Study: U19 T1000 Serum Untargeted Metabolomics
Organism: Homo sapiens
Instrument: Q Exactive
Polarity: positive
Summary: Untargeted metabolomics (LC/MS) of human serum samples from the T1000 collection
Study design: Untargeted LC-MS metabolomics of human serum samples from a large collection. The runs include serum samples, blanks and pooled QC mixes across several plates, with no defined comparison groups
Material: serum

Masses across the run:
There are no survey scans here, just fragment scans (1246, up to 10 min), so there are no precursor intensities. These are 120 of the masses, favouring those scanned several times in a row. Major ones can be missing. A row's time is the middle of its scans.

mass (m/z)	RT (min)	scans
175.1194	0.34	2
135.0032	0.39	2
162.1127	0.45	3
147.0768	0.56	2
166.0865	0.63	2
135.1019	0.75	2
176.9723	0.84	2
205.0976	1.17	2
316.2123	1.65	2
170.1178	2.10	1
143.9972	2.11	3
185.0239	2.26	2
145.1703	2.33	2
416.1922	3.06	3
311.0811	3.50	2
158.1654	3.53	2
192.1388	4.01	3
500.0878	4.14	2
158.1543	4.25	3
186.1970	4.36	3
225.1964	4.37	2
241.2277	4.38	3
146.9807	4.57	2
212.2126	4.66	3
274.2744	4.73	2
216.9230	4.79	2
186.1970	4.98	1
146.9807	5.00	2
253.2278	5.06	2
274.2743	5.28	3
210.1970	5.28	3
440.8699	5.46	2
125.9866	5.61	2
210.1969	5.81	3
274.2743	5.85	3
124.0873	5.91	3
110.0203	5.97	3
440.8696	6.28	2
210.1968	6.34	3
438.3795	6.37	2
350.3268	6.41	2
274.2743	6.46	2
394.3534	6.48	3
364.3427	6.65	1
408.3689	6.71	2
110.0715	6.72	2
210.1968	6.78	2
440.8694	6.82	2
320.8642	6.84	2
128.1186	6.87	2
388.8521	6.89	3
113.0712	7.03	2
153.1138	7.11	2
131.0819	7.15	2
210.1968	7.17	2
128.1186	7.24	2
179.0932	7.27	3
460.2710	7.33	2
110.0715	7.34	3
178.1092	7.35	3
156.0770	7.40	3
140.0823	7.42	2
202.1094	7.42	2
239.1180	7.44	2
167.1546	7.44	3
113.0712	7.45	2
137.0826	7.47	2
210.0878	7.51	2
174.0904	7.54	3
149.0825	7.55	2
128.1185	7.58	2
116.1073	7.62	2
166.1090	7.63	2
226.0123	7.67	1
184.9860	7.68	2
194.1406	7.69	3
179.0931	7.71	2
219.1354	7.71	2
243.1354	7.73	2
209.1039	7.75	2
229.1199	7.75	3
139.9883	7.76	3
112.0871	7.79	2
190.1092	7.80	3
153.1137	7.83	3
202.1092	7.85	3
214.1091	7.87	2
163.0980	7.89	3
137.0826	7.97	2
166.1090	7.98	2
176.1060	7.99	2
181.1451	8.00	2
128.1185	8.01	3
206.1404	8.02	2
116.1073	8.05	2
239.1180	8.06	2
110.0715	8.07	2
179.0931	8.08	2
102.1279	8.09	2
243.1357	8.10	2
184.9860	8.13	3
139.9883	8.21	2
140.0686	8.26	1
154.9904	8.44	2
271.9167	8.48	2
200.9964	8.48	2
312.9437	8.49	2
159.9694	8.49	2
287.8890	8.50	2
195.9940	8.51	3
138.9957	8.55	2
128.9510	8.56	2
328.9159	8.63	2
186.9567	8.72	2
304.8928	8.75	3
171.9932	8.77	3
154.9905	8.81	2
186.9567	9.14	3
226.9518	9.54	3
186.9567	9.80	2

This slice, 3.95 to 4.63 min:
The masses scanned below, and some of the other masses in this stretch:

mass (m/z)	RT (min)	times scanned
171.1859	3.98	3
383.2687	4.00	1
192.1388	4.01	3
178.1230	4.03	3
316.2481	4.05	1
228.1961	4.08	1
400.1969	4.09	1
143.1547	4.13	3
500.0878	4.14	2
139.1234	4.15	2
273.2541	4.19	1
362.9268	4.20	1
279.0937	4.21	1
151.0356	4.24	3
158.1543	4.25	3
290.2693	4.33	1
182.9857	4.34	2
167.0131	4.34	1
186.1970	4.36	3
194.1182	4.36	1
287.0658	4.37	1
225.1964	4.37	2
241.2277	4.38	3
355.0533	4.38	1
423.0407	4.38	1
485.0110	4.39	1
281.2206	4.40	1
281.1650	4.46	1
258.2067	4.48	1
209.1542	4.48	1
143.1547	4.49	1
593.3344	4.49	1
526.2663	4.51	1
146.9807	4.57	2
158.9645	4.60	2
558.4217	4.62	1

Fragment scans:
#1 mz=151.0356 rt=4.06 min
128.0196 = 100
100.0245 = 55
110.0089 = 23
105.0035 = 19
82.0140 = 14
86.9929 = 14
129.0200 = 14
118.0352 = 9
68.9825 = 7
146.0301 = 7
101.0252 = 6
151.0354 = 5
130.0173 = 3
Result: Probably not a sample metabolite as such: magnesium adduct ion, MgC5H7N2O2+. (p = 0.79)

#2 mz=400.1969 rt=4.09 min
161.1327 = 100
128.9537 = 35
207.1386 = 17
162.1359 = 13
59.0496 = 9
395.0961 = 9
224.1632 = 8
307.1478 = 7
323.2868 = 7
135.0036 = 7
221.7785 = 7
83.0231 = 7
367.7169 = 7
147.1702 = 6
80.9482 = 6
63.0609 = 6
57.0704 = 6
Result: Fragments with one fitting formula: 161.1327 C12H17+, 59.0496 C3H7O+, 57.0704 C4H9+. No confident formula. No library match.

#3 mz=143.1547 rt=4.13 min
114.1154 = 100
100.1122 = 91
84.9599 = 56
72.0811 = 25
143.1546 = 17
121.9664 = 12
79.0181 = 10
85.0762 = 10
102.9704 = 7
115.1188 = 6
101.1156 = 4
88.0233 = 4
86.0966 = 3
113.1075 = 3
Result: Ion C8H19N2+, likely [M+H]+ of C8H18N2; structure open. (p = 0.75).
Annotated peaks: 143.1546 precursor; 100.1122 C6H14N+ loss of C2H5N; 85.0762 C4H9N2+ loss of C4H10; 72.0811 C4H10N+ loss of C4H9N

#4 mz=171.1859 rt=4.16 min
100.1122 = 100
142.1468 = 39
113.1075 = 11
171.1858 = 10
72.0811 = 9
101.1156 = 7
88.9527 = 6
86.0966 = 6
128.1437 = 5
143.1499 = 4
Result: Ion C10H23N2+, likely [M+H]+ of C10H22N2; structure open. (p = 0.88).
Structure candidates for C10H22N2 [M+H]+, most likely first: N,N,N',N'-tetraethylethene-1,2-diamine, CCN(C=CN(CC)CC)CC (0.17); none of these (0.83)
Annotated peaks: 171.1858 precursor; 128.1437 C8H18N+ loss of C2H5N; 113.1075 C6H13N2+ loss of C4H10; 100.1122 C6H14N+ loss of C4H9N; 86.0966 C5H12N+ loss of C5H11N; 72.0811 C4H10N+ loss of C6H13N

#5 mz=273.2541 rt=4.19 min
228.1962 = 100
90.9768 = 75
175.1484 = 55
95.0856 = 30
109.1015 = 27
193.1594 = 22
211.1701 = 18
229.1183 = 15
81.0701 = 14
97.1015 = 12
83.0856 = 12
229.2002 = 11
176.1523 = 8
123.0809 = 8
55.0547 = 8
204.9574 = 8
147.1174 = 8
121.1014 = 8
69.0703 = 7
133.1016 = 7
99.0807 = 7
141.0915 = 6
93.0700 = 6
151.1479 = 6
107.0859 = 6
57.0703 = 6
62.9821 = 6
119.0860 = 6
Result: Mass differences fit C2H7N to 228.1962. Fragments with one fitting formula: 151.1479 C11H19+, 109.1015 C8H13+, 99.0807 C6H11O+, 97.1015 C7H13+, 95.0856 C7H11+, 83.0856 C6H11+, 81.0701 C6H9+, 69.0703 C5H9+, 57.0703 C4H9+, 55.0547 C4H7+. No confident formula. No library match.

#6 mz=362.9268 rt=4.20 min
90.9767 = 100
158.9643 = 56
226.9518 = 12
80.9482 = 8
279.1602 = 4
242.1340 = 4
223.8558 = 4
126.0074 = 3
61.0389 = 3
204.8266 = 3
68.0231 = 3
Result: Likely salt cluster ion. (p = 0.94)

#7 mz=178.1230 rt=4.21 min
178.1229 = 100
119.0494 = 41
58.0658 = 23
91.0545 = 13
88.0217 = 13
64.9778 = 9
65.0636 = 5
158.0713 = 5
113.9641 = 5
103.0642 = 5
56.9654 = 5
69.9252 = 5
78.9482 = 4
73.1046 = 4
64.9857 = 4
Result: The ion is C11H16NO+. This scan alone may not settle the call. (p = 0.98).
Structure candidates for C11H16NO [M]+, most likely first: trimethyl(phenacyl)azanium, C[N+](C)(C)CC(=O)c1ccccc1 (0.35); (2-formylphenyl)methyl-trimethylazanium, C[N+](C)(C)Cc1ccccc1C=O (0.21); (3-formylphenyl)methyl-trimethylazanium, C[N+](C)(C)Cc1cccc(C=O)c1 (0.06); [(E)-2-(4-hydroxyphenyl)ethenyl]-trimethylazanium, C[N+](C)(C)C=Cc1ccc(O)cc1 (0.05); (4-formylphenyl)methyl-trimethylazanium, C[N+](C)(C)Cc1ccc(C=O)cc1 (0.03); none of these (0.30)
Annotated peaks: 178.1229 precursor; 119.0494 C8H7O+ loss of C3H9N; 91.0545 C7H7+ loss of C4H9NO; 58.0658 C3H8N+

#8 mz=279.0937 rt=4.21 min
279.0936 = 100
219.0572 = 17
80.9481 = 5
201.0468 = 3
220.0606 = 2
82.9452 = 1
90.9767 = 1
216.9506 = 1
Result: Tentative composition C18H16OP+.

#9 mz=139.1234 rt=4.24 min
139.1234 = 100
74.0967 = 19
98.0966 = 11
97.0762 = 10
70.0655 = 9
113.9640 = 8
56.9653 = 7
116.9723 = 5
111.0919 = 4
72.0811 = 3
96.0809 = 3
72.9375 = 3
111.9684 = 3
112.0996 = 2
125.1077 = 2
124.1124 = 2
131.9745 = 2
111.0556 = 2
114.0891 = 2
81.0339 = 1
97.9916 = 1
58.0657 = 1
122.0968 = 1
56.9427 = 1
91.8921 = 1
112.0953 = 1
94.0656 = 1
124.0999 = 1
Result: Tentative composition C8H15N2+. This scan alone may not settle the call. (p = 0.72).
Annotated peaks: 139.1234 precursor; 125.1077 C7H13N2+ loss of CH2; 122.0968 C8H12N+ loss of NH3; 111.0919 C6H11N2+ loss of C2H4; 98.0966 C6H12N+ loss of C2H3N; 97.0762 C5H9N2+ loss of C3H6; 96.0809 C6H10N+ loss of C2H5N; 94.0656 C6H8N+ loss of C2H7N; 74.0967 C4H12N+ loss of C4H3N; 72.0811 C4H10N+ loss of C4H5N; 70.0655 C4H8N+ loss of C4H7N; 58.0657 C3H8N+ loss of C5H7N

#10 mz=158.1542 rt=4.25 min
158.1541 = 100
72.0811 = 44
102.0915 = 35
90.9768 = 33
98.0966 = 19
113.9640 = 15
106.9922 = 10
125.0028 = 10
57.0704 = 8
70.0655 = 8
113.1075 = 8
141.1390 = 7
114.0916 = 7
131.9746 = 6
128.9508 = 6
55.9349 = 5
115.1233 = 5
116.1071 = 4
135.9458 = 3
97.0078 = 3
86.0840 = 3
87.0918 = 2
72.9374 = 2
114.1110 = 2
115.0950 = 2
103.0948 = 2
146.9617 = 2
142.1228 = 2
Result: Ion C9H20NO+, likely [M+H]+ of C9H19NO; structure open. (p = 0.90).
Structure candidates for C9H19NO [M+H]+, most likely first: N-(2-methylpropyl)pentanamide, CCCCC(=O)NCC(C)C (0.11); 3-methyl-N-(2-methylpropyl)butanamide, CC(C)CNC(=O)CC(C)C (0.08); N,N-dibutylformamide, CCCCN(C=O)CCCC (0.04); none of these (0.77)
Annotated peaks: 158.1541 precursor; 142.1228 C8H16NO+ loss of CH4; 116.1071 C6H14NO+ loss of C3H6; 114.0916 C6H12NO+ loss of C3H8; 102.0915 C5H12NO+ loss of C4H8; 98.0966 C6H12N+ loss of C3H8O; 72.0811 C4H10N+ loss of C5H10O; 70.0655 C4H8N+ loss of C5H12O; 57.0704 C4H9+

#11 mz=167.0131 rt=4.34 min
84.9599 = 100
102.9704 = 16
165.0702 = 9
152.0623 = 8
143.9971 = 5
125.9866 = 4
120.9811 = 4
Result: Likely inorganic or metal-containing ion. (p = 0.80)

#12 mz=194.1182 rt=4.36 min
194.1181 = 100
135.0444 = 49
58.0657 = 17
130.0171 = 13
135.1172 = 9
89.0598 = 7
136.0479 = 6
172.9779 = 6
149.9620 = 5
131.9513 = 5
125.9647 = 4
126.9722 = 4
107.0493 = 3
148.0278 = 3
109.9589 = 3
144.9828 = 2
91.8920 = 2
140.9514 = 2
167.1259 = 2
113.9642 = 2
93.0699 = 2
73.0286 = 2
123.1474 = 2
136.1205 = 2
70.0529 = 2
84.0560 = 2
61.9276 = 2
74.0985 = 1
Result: Tentative composition C11H16NO2+. (p = 0.62).
Structure candidates, most likely first: (3-carboxyphenyl)methyl-trimethylazanium, C[N+](C)(C)Cc1cccc(C(=O)O)c1 as [M]+ (0.34); (4-carboxyphenyl)methyl-trimethylazanium, C[N+](C)(C)Cc1ccc(C(=O)O)cc1 as [M]+ (0.12); 1,3-Benzodioxolylbutanamine, CCC(N)Cc1ccc2c(c1)OCO2 as [M+H]+ (0.05); none of these (0.49)
Annotated peaks: 194.1181 precursor; 135.1172 C10H15+ loss of CHNO2; 135.0444 C8H7O2+ loss of C3H9N; 107.0493 C7H7O+ loss of C4H9NO; 58.0657 C3H8N+

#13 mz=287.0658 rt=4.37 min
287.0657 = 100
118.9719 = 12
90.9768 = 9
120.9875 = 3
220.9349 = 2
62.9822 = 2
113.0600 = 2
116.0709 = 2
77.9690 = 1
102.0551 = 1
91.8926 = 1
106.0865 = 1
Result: Fragments with one fitting formula: 116.0709 C5H10NO2+, 113.0600 C6H9O2+, 102.0551 C4H8NO2+. No confident formula. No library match.

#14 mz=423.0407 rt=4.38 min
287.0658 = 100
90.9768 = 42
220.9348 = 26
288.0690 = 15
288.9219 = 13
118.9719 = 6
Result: Likely inorganic or metal-containing ion. (p = 0.80)

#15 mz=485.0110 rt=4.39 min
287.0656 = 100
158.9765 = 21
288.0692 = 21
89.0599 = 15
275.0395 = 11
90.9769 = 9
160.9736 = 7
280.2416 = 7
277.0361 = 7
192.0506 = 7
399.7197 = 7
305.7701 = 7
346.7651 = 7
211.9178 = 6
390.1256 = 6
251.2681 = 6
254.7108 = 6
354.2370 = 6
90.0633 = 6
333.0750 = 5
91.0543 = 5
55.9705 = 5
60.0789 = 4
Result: Fragments with one fitting formula: 91.0543 C7H7+, 89.0599 C4H9O2+. Often a marker: 89.0599 (polyethylene glycol unit); isomers are possible. No confident formula. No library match.

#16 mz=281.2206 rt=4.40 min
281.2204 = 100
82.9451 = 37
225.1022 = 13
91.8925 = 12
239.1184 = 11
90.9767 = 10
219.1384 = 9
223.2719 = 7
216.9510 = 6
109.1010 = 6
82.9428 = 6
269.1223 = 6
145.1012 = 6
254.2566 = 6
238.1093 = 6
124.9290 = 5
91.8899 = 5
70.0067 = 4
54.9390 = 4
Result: The ion is C14H30N2NaO2+. This ion alone may not settle the call.

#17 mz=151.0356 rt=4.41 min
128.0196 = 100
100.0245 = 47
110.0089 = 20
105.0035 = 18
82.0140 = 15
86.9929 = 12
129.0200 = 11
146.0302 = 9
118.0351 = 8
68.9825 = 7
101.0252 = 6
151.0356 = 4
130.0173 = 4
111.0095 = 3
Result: Probably not a sample metabolite as such: magnesium adduct ion, MgC5H7N2O2+. (p = 0.79)

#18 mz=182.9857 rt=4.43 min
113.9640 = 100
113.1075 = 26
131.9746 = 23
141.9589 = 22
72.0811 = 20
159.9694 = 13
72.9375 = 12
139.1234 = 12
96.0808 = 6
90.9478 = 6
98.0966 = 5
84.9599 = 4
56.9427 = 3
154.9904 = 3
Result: Likely inorganic or metal-containing ion. (p = 0.80)

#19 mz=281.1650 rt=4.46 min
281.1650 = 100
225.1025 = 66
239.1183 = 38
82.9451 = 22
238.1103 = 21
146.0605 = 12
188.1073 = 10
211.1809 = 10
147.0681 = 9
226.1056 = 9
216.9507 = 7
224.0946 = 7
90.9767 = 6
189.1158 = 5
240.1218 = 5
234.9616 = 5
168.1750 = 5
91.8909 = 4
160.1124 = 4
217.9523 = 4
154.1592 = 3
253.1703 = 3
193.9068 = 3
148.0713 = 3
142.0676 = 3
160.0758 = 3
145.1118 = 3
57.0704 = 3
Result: Tentative composition C18H21N2O+. (p = 0.73).
Annotated peaks: 281.1650 precursor; 253.1703 C17H21N2+ loss of CO; 239.1183 C15H15N2O+ loss of C3H6; 238.1103 C15H14N2O+•; 225.1025 C14H13N2O+ loss of C4H8; 224.0946 C14H12N2O+•; 188.1073 C12H14NO+ loss of C6H7N; 160.1124 C11H14N+; 147.0681 C9H9NO+•; 146.0605 C9H8NO+

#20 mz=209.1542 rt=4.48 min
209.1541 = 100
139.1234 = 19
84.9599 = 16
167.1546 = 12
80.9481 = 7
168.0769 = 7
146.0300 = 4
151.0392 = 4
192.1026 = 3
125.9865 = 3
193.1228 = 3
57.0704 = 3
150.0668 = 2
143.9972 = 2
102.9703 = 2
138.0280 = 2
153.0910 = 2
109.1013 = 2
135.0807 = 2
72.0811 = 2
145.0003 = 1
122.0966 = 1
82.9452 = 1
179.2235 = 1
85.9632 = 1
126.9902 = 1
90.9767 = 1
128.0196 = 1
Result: Tentative composition C13H21O2+. This ion alone may not settle the call.

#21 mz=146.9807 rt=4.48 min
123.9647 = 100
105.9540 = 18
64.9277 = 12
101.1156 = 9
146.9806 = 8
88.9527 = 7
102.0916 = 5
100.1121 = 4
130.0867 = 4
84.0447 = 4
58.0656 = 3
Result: Likely inorganic or metal-containing ion. (p = 0.80)

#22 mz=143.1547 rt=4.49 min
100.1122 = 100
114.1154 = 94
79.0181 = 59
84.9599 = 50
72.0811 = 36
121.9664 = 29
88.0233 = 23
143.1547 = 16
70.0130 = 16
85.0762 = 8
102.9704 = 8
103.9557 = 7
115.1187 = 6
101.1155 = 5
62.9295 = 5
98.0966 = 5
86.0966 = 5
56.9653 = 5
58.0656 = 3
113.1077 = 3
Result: Ion C8H19N2+, likely [M+H]+ of C8H18N2; structure open. (p = 0.81).
Annotated peaks: 143.1547 precursor; 100.1122 C6H14N+ loss of C2H5N; 98.0966 C6H12N+ loss of C2H7N; 86.0966 C5H12N+ loss of C3H7N; 85.0762 C4H9N2+ loss of C4H10; 72.0811 C4H10N+ loss of C4H9N

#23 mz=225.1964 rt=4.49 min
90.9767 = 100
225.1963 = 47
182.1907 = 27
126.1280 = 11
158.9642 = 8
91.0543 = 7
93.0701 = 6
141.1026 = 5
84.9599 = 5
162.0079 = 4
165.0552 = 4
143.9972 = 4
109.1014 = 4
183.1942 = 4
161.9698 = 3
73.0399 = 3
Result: The ion is C13H25N2O+. This scan alone may not settle the call. Some main peaks are unassigned, so the spectrum may be mixed.

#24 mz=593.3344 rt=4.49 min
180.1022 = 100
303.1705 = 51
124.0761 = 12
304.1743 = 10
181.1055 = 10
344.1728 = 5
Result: Tentatively Urobilinogen, CCC1=C(C)C(Cc2[nH]c(Cc3[nH]c(CC4NC(=O)C(C)=C4CC)c(C)c3CCC(=O)O)c(CCC(=O)O)c2C)NC1=O (C33H44N4O6, [M+H]+). (p = 0.64). Likely class: Tetrapyrroles and derivatives.
Structure candidates for C33H44N4O6 [M+H]+, most likely first: Urobilinogen, CCC1=C(C)C(Cc2[nH]c(Cc3[nH]c(CC4NC(=O)C(C)=C4CC)c(C)c3CCC(=O)O)c(CCC(=O)O)c2C)NC1=O (0.64); CCC1=C(C)C(Cc2[nH]c(Cc3[nH]c(CC4NC(=O)C(CC)=C4C)c(C)c3CCC(=O)O)c(CCC(=O)O)c2C)NC1=O (0.06); none of these (0.30)
Annotated peaks: 303.1705 C17H23N2O3+; 180.1022 C10H14NO2+; 124.0761 C7H10NO+

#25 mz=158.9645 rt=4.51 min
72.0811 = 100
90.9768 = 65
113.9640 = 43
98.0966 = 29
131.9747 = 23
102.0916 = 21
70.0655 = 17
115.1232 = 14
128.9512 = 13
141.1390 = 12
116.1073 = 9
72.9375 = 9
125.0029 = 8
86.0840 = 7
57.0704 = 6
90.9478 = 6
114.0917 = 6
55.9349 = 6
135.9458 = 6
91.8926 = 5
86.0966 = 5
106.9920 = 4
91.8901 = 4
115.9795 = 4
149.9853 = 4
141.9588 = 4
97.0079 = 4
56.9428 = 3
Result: Likely salt cluster ion. This scan alone may not settle the call. (p = 0.78)

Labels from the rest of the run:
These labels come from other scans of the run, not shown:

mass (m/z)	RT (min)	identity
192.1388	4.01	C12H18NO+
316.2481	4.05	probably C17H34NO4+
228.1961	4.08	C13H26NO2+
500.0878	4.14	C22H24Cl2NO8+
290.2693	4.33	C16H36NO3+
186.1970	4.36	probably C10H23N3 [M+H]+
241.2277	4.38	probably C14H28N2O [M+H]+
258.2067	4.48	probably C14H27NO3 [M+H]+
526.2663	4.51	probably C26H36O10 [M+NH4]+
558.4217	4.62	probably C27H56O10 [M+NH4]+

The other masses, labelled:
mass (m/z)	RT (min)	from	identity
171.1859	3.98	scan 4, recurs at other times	probably C10H22N2 [M+H]+ (perhaps background, or a peak's tail)
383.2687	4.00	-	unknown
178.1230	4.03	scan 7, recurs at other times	probably C11H16NO+ (perhaps background, or a peak's tail)
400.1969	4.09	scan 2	unknown
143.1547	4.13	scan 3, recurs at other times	probably C8H18N2 [M+H]+ (perhaps background, or a peak's tail)
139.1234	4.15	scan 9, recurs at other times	tentatively C8H15N2+ (perhaps background, or a peak's tail)
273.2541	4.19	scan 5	unknown
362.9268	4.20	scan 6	probably a salt cluster ion
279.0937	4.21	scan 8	tentatively C18H16OP+
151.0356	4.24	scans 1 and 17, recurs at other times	probably a magnesium adduct ion (perhaps background, or a peak's tail)
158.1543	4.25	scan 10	probably C9H19NO [M+H]+
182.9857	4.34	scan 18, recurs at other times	probably an inorganic or metal-containing ion (perhaps background, or a peak's tail)
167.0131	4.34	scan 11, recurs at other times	probably an inorganic or metal-containing ion (perhaps background, or a peak's tail)
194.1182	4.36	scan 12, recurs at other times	tentatively C11H16NO2+ (perhaps background, or a peak's tail)
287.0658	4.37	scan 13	unknown
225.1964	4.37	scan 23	probably C13H25N2O+ (the spectrum may be mixed)
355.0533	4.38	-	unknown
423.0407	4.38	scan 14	probably an inorganic or metal-containing ion
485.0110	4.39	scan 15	unknown
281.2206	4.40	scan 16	probably C14H30N2NaO2+
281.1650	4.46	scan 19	tentatively C18H21N2O+
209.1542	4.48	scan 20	tentatively C13H21O2+
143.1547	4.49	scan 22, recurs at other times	probably C8H18N2 [M+H]+ (perhaps background, or a peak's tail)
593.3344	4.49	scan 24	tentatively Urobilinogen, C33H44N4O6 [M+H]+
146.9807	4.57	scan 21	probably an inorganic or metal-containing ion
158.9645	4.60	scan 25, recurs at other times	probably a salt cluster ion (perhaps background, or a peak's tail)